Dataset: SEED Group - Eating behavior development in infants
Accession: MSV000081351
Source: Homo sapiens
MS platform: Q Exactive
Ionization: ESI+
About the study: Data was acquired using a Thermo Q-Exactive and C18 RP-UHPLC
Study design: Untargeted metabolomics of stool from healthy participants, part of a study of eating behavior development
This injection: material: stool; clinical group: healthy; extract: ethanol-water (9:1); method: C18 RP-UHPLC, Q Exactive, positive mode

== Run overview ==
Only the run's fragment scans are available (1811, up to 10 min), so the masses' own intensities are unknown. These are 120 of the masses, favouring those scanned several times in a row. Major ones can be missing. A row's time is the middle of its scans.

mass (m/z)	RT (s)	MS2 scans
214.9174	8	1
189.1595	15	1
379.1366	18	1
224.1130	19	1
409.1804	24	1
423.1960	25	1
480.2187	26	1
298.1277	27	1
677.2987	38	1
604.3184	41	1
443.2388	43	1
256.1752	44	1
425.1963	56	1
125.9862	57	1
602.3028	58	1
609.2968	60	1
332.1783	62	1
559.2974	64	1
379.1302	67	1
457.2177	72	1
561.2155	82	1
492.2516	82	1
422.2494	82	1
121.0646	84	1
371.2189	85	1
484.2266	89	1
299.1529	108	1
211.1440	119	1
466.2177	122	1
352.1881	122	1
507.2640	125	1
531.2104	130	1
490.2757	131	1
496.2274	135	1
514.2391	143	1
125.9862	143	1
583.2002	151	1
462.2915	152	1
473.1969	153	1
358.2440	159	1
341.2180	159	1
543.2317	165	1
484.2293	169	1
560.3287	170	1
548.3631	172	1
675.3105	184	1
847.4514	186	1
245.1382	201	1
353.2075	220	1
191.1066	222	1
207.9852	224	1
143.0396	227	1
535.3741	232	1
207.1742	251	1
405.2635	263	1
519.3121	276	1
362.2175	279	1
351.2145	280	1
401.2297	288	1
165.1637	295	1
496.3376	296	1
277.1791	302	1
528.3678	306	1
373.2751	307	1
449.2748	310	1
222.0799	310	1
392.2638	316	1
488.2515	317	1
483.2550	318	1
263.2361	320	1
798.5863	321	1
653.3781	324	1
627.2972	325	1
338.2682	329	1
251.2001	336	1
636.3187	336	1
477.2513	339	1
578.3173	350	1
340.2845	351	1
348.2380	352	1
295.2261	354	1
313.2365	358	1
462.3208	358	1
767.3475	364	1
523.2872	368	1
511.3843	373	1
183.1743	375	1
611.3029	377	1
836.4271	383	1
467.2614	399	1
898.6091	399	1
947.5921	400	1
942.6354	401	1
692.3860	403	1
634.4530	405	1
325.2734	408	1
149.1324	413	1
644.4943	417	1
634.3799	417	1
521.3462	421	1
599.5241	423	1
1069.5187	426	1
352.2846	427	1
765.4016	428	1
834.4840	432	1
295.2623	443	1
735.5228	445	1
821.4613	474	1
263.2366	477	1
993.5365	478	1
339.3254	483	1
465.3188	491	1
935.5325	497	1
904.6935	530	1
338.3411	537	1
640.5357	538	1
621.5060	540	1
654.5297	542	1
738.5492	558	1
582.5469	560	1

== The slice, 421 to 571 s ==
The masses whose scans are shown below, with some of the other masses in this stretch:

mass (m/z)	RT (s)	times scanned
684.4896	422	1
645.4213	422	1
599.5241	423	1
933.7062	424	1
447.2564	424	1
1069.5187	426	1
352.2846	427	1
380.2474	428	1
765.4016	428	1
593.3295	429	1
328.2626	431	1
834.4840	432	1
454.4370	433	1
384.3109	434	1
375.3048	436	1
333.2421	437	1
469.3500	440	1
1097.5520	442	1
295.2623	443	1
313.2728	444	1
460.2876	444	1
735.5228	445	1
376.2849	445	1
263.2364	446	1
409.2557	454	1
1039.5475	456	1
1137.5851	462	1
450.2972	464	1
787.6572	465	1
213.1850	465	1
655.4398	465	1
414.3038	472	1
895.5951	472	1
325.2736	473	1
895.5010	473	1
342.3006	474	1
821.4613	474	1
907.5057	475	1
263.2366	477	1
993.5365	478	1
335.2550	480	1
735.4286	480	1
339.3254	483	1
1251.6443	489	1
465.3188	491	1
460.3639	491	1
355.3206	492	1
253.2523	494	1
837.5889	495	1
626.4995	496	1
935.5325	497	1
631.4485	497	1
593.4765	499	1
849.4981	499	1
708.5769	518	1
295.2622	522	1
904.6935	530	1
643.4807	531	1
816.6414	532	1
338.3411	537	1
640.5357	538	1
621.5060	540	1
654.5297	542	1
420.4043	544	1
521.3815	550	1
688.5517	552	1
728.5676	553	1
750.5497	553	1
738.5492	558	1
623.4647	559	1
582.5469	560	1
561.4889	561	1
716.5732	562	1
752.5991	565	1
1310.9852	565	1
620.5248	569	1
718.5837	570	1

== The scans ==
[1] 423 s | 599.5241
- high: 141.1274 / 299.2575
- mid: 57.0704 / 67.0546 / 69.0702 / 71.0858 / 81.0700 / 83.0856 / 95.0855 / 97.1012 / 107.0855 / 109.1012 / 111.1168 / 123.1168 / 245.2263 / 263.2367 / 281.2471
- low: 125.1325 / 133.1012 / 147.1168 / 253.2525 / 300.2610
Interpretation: Candidate ion formulas, none certain: C36H71O6+ 0.89. Top candidate: [M+H]+ of C36H70O6. If C36H71O6+: fragment formulas: 299.2575 C18H35O3+, 281.2471 C18H33O2+, 263.2367 C18H31O+, 253.2525 C17H33O+, 245.2263 C18H29+, 147.1168 C11H15+, 141.1274 C9H17O+, 133.1012 C10H13+, 125.1325 C9H17+, 123.1168 C9H15+, 111.1168 C8H15+, 109.1012 C8H13+, 107.0855 C8H11+, 97.1012 C7H13+, 95.0855 C7H11+, 83.0856 C6H11+, 81.0700 C6H9+, 71.0858 C5H11+, 69.0702 C5H9+, 67.0546 C5H7+, 57.0704 C4H9+. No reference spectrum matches.

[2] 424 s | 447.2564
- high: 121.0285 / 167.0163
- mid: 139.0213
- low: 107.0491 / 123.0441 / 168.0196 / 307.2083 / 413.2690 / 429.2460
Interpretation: Low-mass fragments fit 123.0441 C7H7O2+. Candidate ion formulas, none certain: C26H39O4S+ 0.35. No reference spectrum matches.

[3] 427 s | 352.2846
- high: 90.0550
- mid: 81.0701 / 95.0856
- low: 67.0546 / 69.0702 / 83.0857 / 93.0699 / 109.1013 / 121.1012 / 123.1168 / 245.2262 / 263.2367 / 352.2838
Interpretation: C21H37NO3, seen as [M+H]+: FA 18:2 amide of alanine. Belongs to N-acyl amide.
Peak formulas, by exact mass:
352.2838 = C21H38NO3+ (precursor)
263.2367 = C18H31O+
245.2262 = C18H29+
123.1168 = C9H15+
109.1013 = C8H13+
95.0856 = C7H11+
93.0699 = C7H9+
90.0550 = C3H8NO2+
83.0857 = C6H11+
81.0701 = C6H9+
69.0702 = C5H9+
67.0546 = C5H7+

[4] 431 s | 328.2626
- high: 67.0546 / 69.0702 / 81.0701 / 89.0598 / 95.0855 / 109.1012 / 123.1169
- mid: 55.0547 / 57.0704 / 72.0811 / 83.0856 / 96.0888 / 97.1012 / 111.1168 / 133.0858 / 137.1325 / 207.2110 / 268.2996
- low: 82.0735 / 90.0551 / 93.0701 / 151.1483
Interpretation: Best ion formula, uncertain: C22H34NO+.
Peak formulas, by exact mass:
207.2110 = C15H27+
151.1483 = C11H19+
137.1325 = C10H17+
123.1169 = C9H15+
111.1168 = C8H15+
109.1012 = C8H13+
97.1012 = C7H13+
95.0855 = C7H11+
93.0701 = C7H9+
83.0856 = C6H11+
81.0701 = C6H9+
72.0811 = C4H10N+
69.0702 = C5H9+
67.0546 = C5H7+
57.0704 = C4H9+
55.0547 = C4H7+

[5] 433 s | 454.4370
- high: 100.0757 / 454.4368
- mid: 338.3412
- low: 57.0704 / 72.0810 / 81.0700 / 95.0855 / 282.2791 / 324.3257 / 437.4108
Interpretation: Likely formula C27H55N3O2 ([M+H]+, ion C27H56N3O2+).
Candidates for C27H55N3O2 [M+H]+, with the chance of each:
0.14 CCCCCCCCCCCCCCCCCC(=O)NCCCCNCCCNC(C)=O (in silico)
0.04 CCCCCCCCCCCCCCCCCC(=O)NCCCNCCCCNC(C)=O (in silico)
0.82 other
Peak formulas, by exact mass:
454.4368 = C27H56N3O2+ (precursor)
437.4108 = C27H53N2O2+
338.3412 = C22H44NO+
324.3257 = C21H42NO+
100.0757 = C5H10NO+
72.0810 = C4H10N+

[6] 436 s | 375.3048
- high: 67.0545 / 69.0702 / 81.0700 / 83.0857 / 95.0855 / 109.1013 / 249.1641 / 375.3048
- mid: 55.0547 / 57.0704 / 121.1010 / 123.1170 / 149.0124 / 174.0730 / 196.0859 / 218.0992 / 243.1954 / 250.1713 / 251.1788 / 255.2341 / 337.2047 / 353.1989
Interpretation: Low-mass fragments fit 123.1170 C9H15+, 109.1013 C8H13+, 95.0855 C7H11+, 83.0857 C6H11+, 81.0700 C6H9+, 69.0702 C5H9+, 67.0545 C5H7+, 57.0704 C4H9+, 55.0547 C4H7+. Formula: undetermined. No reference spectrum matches.

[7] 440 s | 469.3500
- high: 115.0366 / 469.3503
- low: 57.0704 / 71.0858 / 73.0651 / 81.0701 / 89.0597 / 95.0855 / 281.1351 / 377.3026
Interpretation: Low-mass fragments fit 89.0597 C4H9O2+. Candidate ion formulas, none certain: C25H50NaO6+ 0.11. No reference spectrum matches.

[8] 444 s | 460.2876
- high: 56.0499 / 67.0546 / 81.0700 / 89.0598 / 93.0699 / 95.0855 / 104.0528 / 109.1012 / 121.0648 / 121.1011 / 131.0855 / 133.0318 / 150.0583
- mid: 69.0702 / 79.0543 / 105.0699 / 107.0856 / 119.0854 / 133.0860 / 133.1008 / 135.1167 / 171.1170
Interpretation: A weak lead: FA 22:6 amide of methionine, C27H41NO3S, [M+H]+.
Peak formulas, by exact mass:
171.1170 = C13H15+
150.0583 = C5H12NO2S+
135.1167 = C10H15+
133.1008 = C10H13+
133.0318 = C5H9O2S+
131.0855 = C10H11+
121.0648 = C8H9O+
119.0854 = C9H11+
109.1012 = C8H13+
107.0856 = C8H11+
105.0699 = C8H9+
104.0528 = C4H10NS+
95.0855 = C7H11+
93.0699 = C7H9+
81.0700 = C6H9+
79.0543 = C6H7+
69.0702 = C5H9+
67.0546 = C5H7+
56.0499 = C3H6N+

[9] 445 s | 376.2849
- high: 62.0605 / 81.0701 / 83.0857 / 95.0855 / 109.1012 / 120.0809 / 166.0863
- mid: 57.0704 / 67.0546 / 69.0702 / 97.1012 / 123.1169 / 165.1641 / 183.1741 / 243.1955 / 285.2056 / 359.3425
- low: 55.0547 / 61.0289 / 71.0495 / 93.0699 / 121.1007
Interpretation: Composition C23H38NO3+; not identified further. Likely class: Carboxylic acids and derivatives.
Peak formulas, by exact mass:
243.1955 = C14H27O3+
183.1741 = C12H23O+
166.0863 = C9H12NO2+
165.1641 = C12H21+
123.1169 = C9H15+
120.0809 = C8H10N+
109.1012 = C8H13+
97.1012 = C7H13+
95.0855 = C7H11+
93.0699 = C7H9+
83.0857 = C6H11+
81.0701 = C6H9+
71.0495 = C4H7O+
69.0702 = C5H9+
67.0546 = C5H7+
62.0605 = C2H8NO+
61.0289 = C2H5O2+
57.0704 = C4H9+
55.0547 = C4H7+

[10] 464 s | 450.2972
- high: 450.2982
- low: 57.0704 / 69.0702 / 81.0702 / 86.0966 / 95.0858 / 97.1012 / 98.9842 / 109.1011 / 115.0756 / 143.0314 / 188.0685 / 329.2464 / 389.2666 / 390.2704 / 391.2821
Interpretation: A weak lead: FA 18:2 amide of phenylalanine, C27H41NO3, [M+Na]+. This ion alone may not settle the call.
Peak formulas, by exact mass:
450.2982 = C27H41NNaO3+ (precursor)
188.0685 = C9H11NNaO2+
115.0756 = C6H11O2+
109.1011 = C8H13+
97.1012 = C7H13+
95.0858 = C7H11+
86.0966 = C5H12N+
81.0702 = C6H9+
69.0702 = C5H9+
57.0704 = C4H9+

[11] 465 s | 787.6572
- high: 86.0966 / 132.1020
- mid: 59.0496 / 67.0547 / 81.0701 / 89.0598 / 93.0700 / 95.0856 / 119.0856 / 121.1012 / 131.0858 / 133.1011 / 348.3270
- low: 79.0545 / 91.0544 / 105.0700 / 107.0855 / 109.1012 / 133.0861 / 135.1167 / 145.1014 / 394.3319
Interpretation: A weak lead: FA 18:2 amide of leucine, C24H43NO3, [2M+H]+. This ion alone may not settle the call.
Peak formulas, by exact mass:
394.3319 = C24H44NO3+
348.3270 = C23H42NO+
145.1014 = C11H13+
135.1167 = C10H15+
133.1011 = C10H13+
132.1020 = C6H14NO2+
131.0858 = C10H11+
119.0856 = C9H11+
109.1012 = C8H13+
107.0855 = C8H11+
105.0700 = C8H9+
95.0856 = C7H11+
93.0700 = C7H9+
91.0544 = C7H7+
86.0966 = C5H12N+
81.0701 = C6H9+
79.0545 = C6H7+
67.0547 = C5H7+
59.0496 = C3H7O+

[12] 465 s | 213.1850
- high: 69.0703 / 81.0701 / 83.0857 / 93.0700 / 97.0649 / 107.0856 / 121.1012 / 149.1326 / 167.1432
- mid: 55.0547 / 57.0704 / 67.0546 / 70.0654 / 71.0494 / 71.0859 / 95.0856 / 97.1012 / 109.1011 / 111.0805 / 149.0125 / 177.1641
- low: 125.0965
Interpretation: Losses from the precursor: 2 H2O to 177.1641, C2H6O to 167.1432. Low-mass fragments fit 167.1432 C11H19O+, 125.0965 C8H13O+, 111.0805 C7H11O+, 109.1011 C8H13+, 97.1012 C7H13+, 97.0649 C6H9O+, 95.0856 C7H11+, 83.0857 C6H11+, 81.0701 C6H9+, 71.0859 C5H11+, 71.0494 C4H7O+, 69.0703 C5H9+, 67.0546 C5H7+, 57.0704 C4H9+, 55.0547 C4H7+. Formula: undetermined. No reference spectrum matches.

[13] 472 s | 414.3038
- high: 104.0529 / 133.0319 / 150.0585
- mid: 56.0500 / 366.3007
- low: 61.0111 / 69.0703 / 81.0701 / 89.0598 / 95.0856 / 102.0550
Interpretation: Probably FA 18:1 amide of methionine, C23H43NO3S, as [M+H]+.
Peak formulas, by exact mass:
366.3007 = C22H40NO3+
150.0585 = C5H12NO2S+
133.0319 = C5H9O2S+
104.0529 = C4H10NS+
95.0856 = C7H11+
61.0111 = C2H5S+
56.0500 = C3H6N+

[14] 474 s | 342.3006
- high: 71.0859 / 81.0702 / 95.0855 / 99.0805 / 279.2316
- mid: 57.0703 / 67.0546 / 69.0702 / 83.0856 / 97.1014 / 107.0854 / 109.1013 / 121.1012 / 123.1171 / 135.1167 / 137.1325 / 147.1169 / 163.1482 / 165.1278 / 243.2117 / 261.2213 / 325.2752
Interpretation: A weak lead: FA 18:2;O ethyl ester, C20H36O3, [M+NH4]+.
Peak formulas, by exact mass:
325.2752 = C20H37O3+
279.2316 = C18H31O2+
261.2213 = C18H29O+
243.2117 = C18H27+
165.1278 = C11H17O+
163.1482 = C12H19+
147.1169 = C11H15+
137.1325 = C10H17+
135.1167 = C10H15+
123.1171 = C9H15+
109.1013 = C8H13+
107.0854 = C8H11+
99.0805 = C6H11O+
97.1014 = C7H13+
95.0855 = C7H11+
83.0856 = C6H11+
81.0702 = C6H9+
71.0859 = C5H11+
69.0702 = C5H9+
67.0546 = C5H7+
57.0703 = C4H9+

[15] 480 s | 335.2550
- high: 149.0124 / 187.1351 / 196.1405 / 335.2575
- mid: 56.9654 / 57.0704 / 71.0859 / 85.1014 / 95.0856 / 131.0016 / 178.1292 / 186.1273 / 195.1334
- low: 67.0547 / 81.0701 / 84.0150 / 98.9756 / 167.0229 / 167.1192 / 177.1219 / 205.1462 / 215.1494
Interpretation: Composition C19H36NaO3+; not identified further. This ion alone may not settle the call. Some main peaks are unassigned, so the spectrum may be mixed.

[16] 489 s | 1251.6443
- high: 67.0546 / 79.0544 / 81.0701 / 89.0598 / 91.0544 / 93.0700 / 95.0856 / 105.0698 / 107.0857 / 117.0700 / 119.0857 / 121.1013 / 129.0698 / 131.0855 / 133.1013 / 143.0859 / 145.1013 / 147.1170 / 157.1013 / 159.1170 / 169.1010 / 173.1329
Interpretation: Low-mass fragments fit 173.1329 C13H17+, 169.1010 C13H13+, 159.1170 C12H15+, 157.1013 C12H13+, 147.1170 C11H15+, 145.1013 C11H13+, 143.0859 C11H11+, 133.1013 C10H13+, 131.0855 C10H11+, 129.0698 C10H9+, 119.0857 C9H11+, 117.0700 C9H9+, 107.0857 C8H11+, 105.0698 C8H9+, 95.0856 C7H11+, 93.0700 C7H9+, 91.0544 C7H7+, 89.0598 C4H9O2+, 81.0701 C6H9+, 79.0544 C6H7+, 67.0546 C5H7+. Formula: undetermined. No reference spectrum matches.

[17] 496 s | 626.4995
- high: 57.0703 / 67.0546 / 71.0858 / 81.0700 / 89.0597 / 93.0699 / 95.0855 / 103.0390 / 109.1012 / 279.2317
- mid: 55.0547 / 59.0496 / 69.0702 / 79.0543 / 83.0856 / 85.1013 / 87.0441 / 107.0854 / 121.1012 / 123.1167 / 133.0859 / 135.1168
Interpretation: Likely formula C36H64O7 ([M+NH4]+, ion C36H68NO7+). Likely class: Fatty Acyls.
Peak formulas, by exact mass:
279.2317 = C18H31O2+
135.1168 = C10H15+
123.1167 = C9H15+
109.1012 = C8H13+
107.0854 = C8H11+
103.0390 = C4H7O3+
95.0855 = C7H11+
93.0699 = C7H9+
87.0441 = C4H7O2+
85.1013 = C6H13+
83.0856 = C6H11+
81.0700 = C6H9+
79.0543 = C6H7+
71.0858 = C5H11+
69.0702 = C5H9+
67.0546 = C5H7+
59.0496 = C3H7O+
57.0703 = C4H9+
55.0547 = C4H7+

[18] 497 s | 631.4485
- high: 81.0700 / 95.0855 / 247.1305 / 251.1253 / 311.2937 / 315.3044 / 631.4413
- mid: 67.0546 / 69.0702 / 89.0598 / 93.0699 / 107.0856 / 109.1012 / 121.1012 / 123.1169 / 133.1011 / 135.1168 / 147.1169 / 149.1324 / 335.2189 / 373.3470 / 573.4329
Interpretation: Low-mass fragments fit 149.1324 C11H17+, 147.1169 C11H15+, 135.1168 C10H15+, 133.1011 C10H13+, 123.1169 C9H15+, 109.1012 C8H13+, 107.0856 C8H11+, 95.0855 C7H11+, 93.0699 C7H9+, 89.0598 C4H9O2+, 81.0700 C6H9+, 69.0702 C5H9+, 67.0546 C5H7+. Formula: undetermined. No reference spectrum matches.

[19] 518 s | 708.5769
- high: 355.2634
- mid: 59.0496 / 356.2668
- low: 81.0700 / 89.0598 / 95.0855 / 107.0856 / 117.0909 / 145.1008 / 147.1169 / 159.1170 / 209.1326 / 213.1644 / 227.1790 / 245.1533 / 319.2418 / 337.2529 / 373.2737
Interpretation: Candidate ion formulas, none certain: C42H78NO7+ 0.86. Top candidate: [M+H]+ of C42H77NO7. If C42H78NO7+: assigned product ions: 373.2737 C24H37O3+, 355.2634 C24H35O2+, 337.2529 C24H33O+, 319.2418 C24H31+, 245.1533 C16H21O2+, 213.1644 C16H21+, 209.1326 C16H17+, 81.0700 C6H9+, 59.0496 C3H7O+. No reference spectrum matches.

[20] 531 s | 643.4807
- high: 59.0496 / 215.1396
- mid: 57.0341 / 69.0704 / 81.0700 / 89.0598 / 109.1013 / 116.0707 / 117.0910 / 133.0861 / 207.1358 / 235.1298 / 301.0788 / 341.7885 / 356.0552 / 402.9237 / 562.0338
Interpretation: Low-mass fragments fit 133.0861 C6H13O3+, 117.0910 C6H13O2+, 116.0707 C5H10NO2+, 109.1013 C8H13+, 89.0598 C4H9O2+, 81.0700 C6H9+, 69.0704 C5H9+, 59.0496 C3H7O+, 57.0341 C3H5O+. Formula: undetermined. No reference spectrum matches.

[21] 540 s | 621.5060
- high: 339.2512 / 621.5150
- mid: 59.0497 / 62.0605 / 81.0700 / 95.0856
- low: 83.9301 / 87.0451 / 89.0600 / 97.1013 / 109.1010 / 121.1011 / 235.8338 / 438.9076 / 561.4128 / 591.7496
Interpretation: Low-mass fragments fit 109.1010 C8H13+, 97.1013 C7H13+, 95.0856 C7H11+, 89.0600 C4H9O2+, 81.0700 C6H9+, 62.0605 C2H8NO+, 59.0497 C3H7O+. Formula: undetermined. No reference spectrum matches.

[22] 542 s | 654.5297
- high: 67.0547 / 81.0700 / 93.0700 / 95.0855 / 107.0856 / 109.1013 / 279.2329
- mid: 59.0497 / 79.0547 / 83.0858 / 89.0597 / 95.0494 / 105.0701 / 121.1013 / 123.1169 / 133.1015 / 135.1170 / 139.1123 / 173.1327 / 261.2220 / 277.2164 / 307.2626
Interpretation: Likely formula C38H68O7 ([M+NH4]+, ion C38H72NO7+).
Peak formulas, by exact mass:
307.2626 = C20H35O2+
279.2329 = C18H31O2+
277.2164 = C18H29O2+
261.2220 = C18H29O+
173.1327 = C13H17+
139.1123 = C9H15O+
135.1170 = C10H15+
133.1015 = C10H13+
123.1169 = C9H15+
109.1013 = C8H13+
107.0856 = C8H11+
105.0701 = C8H9+
95.0855 = C7H11+
95.0494 = C6H7O+
93.0700 = C7H9+
83.0858 = C6H11+
81.0700 = C6H9+
79.0547 = C6H7+
67.0547 = C5H7+
59.0497 = C3H7O+

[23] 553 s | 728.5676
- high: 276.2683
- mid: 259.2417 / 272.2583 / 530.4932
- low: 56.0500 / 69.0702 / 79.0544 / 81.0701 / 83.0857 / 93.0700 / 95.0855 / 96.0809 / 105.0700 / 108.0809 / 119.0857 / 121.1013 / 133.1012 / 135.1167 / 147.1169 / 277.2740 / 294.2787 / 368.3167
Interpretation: Lipid HexCer 35:2;O3 (C41H77NO9, [M+H]+); chains and positions are not fixed.
Peak formulas, by exact mass:
530.4932 = C35H64NO2+
368.3167 = C22H42NO3+
294.2787 = C19H36NO+
276.2683 = C19H34N+
272.2583 = C16H34NO2+
259.2417 = C19H31+
147.1169 = C11H15+
135.1167 = C10H15+
133.1012 = C10H13+
119.0857 = C9H11+
108.0809 = C7H10N+
105.0700 = C8H9+
96.0809 = C6H10N+
95.0855 = C7H11+
93.0700 = C7H9+
83.0857 = C6H11+
81.0701 = C6H9+
79.0544 = C6H7+
69.0702 = C5H9+
56.0500 = C3H6N+

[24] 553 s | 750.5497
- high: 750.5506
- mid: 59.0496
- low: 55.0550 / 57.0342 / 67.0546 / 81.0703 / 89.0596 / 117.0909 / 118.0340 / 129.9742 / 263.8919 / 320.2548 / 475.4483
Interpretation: Comes out with scan 23, and together they fit one molecule, C41H77NO9, as [M+H]+ there and [M+Na]+ here. A weak lead: HexCer 35:2;O3, C41H77NO9, [M+Na]+. This ion alone may not settle the call.
Peak formulas, by exact mass:
750.5506 = C41H77NNaO9+ (precursor)
475.4483 = C30H60NaO2+
320.2548 = C18H35NNaO2+
129.9742 = CHNNaO5+
117.0909 = C6H13O2+
81.0703 = C6H9+
67.0546 = C5H7+
59.0496 = C3H7O+
57.0342 = C3H5O+
55.0550 = C4H7+

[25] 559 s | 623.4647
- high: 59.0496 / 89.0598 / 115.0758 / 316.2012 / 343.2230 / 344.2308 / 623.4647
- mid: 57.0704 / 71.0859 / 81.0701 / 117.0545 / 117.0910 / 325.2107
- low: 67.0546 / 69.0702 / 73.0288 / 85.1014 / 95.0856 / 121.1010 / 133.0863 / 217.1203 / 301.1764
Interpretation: Low-mass fragments fit 133.0863 C6H13O3+, 117.0910 C6H13O2+, 117.0545 C5H9O3+, 115.0758 C6H11O2+, 95.0856 C7H11+, 89.0598 C4H9O2+, 85.1014 C6H13+, 81.0701 C6H9+, 73.0288 C3H5O2+, 71.0859 C5H11+, 69.0702 C5H9+, 67.0546 C5H7+, 59.0496 C3H7O+, 57.0704 C4H9+. Formula: undetermined. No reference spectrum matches.

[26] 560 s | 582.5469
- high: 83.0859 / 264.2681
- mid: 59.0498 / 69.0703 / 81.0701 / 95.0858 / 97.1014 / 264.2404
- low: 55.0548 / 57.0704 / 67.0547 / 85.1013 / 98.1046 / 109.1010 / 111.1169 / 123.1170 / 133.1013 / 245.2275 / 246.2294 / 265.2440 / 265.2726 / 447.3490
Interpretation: Best ion formula, uncertain: C36H72NO4+. A better scan would help confirm this.
Peak formulas, by exact mass:
264.2681 = C18H34N+
245.2275 = C18H29+
133.1013 = C10H13+
123.1170 = C9H15+
111.1169 = C8H15+
109.1010 = C8H13+
97.1014 = C7H13+
95.0858 = C7H11+
85.1013 = C6H13+
83.0859 = C6H11+
81.0701 = C6H9+
69.0703 = C5H9+
67.0547 = C5H7+
59.0498 = C3H7O+
57.0704 = C4H9+
55.0548 = C4H7+

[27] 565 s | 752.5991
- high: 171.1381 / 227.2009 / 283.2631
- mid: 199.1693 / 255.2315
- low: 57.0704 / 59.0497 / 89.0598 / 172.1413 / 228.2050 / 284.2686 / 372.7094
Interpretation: Low-mass fragments fit 171.1381 C10H19O2+, 89.0598 C4H9O2+, 59.0497 C3H7O+. Candidate ion formulas, none certain: C42H83NNaO8+ 0.18; C51H78NO3+ 0.10. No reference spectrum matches.

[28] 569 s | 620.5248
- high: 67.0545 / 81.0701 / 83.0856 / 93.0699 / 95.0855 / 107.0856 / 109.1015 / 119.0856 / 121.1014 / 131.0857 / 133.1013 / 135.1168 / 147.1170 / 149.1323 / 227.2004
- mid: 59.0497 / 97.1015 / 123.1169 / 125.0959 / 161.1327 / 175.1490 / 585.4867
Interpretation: Best ion formula, uncertain: C38H70NO5+.
Peak formulas, by exact mass:
585.4867 = C38H65O4+
227.2004 = C14H27O2+
175.1490 = C13H19+
161.1327 = C12H17+
149.1323 = C11H17+
147.1170 = C11H15+
135.1168 = C10H15+
133.1013 = C10H13+
131.0857 = C10H11+
125.0959 = C8H13O+
123.1169 = C9H15+
119.0856 = C9H11+
109.1015 = C8H13+
107.0856 = C8H11+
97.1015 = C7H13+
95.0855 = C7H11+
93.0699 = C7H9+
83.0856 = C6H11+
81.0701 = C6H9+
67.0545 = C5H7+
59.0497 = C3H7O+

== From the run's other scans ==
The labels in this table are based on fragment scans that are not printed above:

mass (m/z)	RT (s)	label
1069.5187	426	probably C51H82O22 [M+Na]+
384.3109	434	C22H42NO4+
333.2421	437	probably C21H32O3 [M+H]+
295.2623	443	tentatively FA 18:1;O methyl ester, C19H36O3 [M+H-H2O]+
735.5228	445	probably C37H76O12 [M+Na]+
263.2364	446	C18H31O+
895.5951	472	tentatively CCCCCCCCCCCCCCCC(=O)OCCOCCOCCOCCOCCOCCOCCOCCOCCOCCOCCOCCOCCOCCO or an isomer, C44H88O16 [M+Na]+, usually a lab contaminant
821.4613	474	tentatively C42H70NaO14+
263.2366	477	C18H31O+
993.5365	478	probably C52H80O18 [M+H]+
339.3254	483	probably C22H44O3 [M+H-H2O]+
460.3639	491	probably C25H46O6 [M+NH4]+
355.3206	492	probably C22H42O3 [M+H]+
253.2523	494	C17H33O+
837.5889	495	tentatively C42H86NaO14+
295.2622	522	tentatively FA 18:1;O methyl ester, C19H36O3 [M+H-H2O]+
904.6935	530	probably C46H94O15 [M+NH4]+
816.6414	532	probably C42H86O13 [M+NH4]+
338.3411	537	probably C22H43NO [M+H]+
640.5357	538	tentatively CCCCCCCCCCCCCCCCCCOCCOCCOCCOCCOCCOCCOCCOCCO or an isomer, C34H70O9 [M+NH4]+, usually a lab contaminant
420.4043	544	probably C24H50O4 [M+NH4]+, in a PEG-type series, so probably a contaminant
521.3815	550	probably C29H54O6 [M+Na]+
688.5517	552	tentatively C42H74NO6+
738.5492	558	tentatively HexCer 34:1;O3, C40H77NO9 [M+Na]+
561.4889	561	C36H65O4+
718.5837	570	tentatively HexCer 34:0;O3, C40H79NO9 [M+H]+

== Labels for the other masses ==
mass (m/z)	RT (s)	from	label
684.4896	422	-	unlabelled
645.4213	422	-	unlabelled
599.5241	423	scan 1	unlabelled
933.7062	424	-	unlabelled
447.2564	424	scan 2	unlabelled
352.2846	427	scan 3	putatively FA 18:2 amide of alanine, C21H37NO3 [M+H]+
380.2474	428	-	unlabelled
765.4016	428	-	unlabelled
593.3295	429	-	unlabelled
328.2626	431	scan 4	tentatively C22H34NO+
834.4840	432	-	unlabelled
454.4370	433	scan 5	probably C27H55N3O2 [M+H]+
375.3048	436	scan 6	unlabelled
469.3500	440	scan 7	unlabelled
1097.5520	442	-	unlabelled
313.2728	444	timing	probably [M+H]+ of the molecule that gives 295.2623 (tentatively FA 18:1;O methyl ester)
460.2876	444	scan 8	tentatively FA 22:6 amide of methionine, C27H41NO3S [M+H]+
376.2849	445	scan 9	C23H38NO3+
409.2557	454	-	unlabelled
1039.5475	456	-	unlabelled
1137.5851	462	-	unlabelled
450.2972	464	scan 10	tentatively FA 18:2 amide of phenylalanine, C27H41NO3 [M+Na]+
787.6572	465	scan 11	tentatively FA 18:2 amide of leucine, C24H43NO3 [2M+H]+
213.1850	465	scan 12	unlabelled
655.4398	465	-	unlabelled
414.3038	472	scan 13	likely FA 18:1 amide of methionine, C23H43NO3S [M+H]+
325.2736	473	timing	probably [M+H]+ of the molecule that gives 342.3006 (tentatively FA 18:2;O ethyl ester)
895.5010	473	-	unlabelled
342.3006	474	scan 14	tentatively FA 18:2;O ethyl ester, C20H36O3 [M+NH4]+
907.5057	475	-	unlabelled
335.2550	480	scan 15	probably C19H36NaO3+ (the spectrum may be mixed)
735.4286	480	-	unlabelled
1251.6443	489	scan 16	unlabelled
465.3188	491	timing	probably [M+Na]+ of the molecule that gives 460.3639 (C25H46O6)
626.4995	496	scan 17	probably C36H64O7 [M+NH4]+
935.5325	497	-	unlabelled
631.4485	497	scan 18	unlabelled
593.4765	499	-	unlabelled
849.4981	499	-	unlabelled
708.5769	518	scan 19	unlabelled
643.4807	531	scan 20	unlabelled
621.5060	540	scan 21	unlabelled
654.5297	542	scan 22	probably C38H68O7 [M+NH4]+
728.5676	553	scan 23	HexCer 35:2;O3, C41H77NO9 [M+H]+
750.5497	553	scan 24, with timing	probably [M+Na]+ of the molecule that gives 728.5676 (HexCer 35:2;O3)
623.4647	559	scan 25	unlabelled
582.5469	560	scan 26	tentatively C36H72NO4+
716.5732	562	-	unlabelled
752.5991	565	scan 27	unlabelled
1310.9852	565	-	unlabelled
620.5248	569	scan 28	tentatively C38H70NO5+

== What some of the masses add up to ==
- At 443 s, 2 masses probably come from one molecule, tentatively FA 18:1;O methyl ester (C19H36O3): 295.2623 [M+H-H2O]+ and 313.2728 [M+H]+.
- At 474 s, 2 masses probably come from one molecule, tentatively FA 18:2;O ethyl ester (C20H36O3): 342.3006 [M+NH4]+ and 325.2736 [M+H]+.
- At 491 s, 2 masses probably come from one molecule, C25H46O6: 460.3639 [M+NH4]+ and 465.3188 [M+Na]+.
- At 553 s, 2 masses probably come from one molecule, HexCer 35:2;O3 (C41H77NO9): 728.5676 [M+H]+ and 750.5497 [M+Na]+.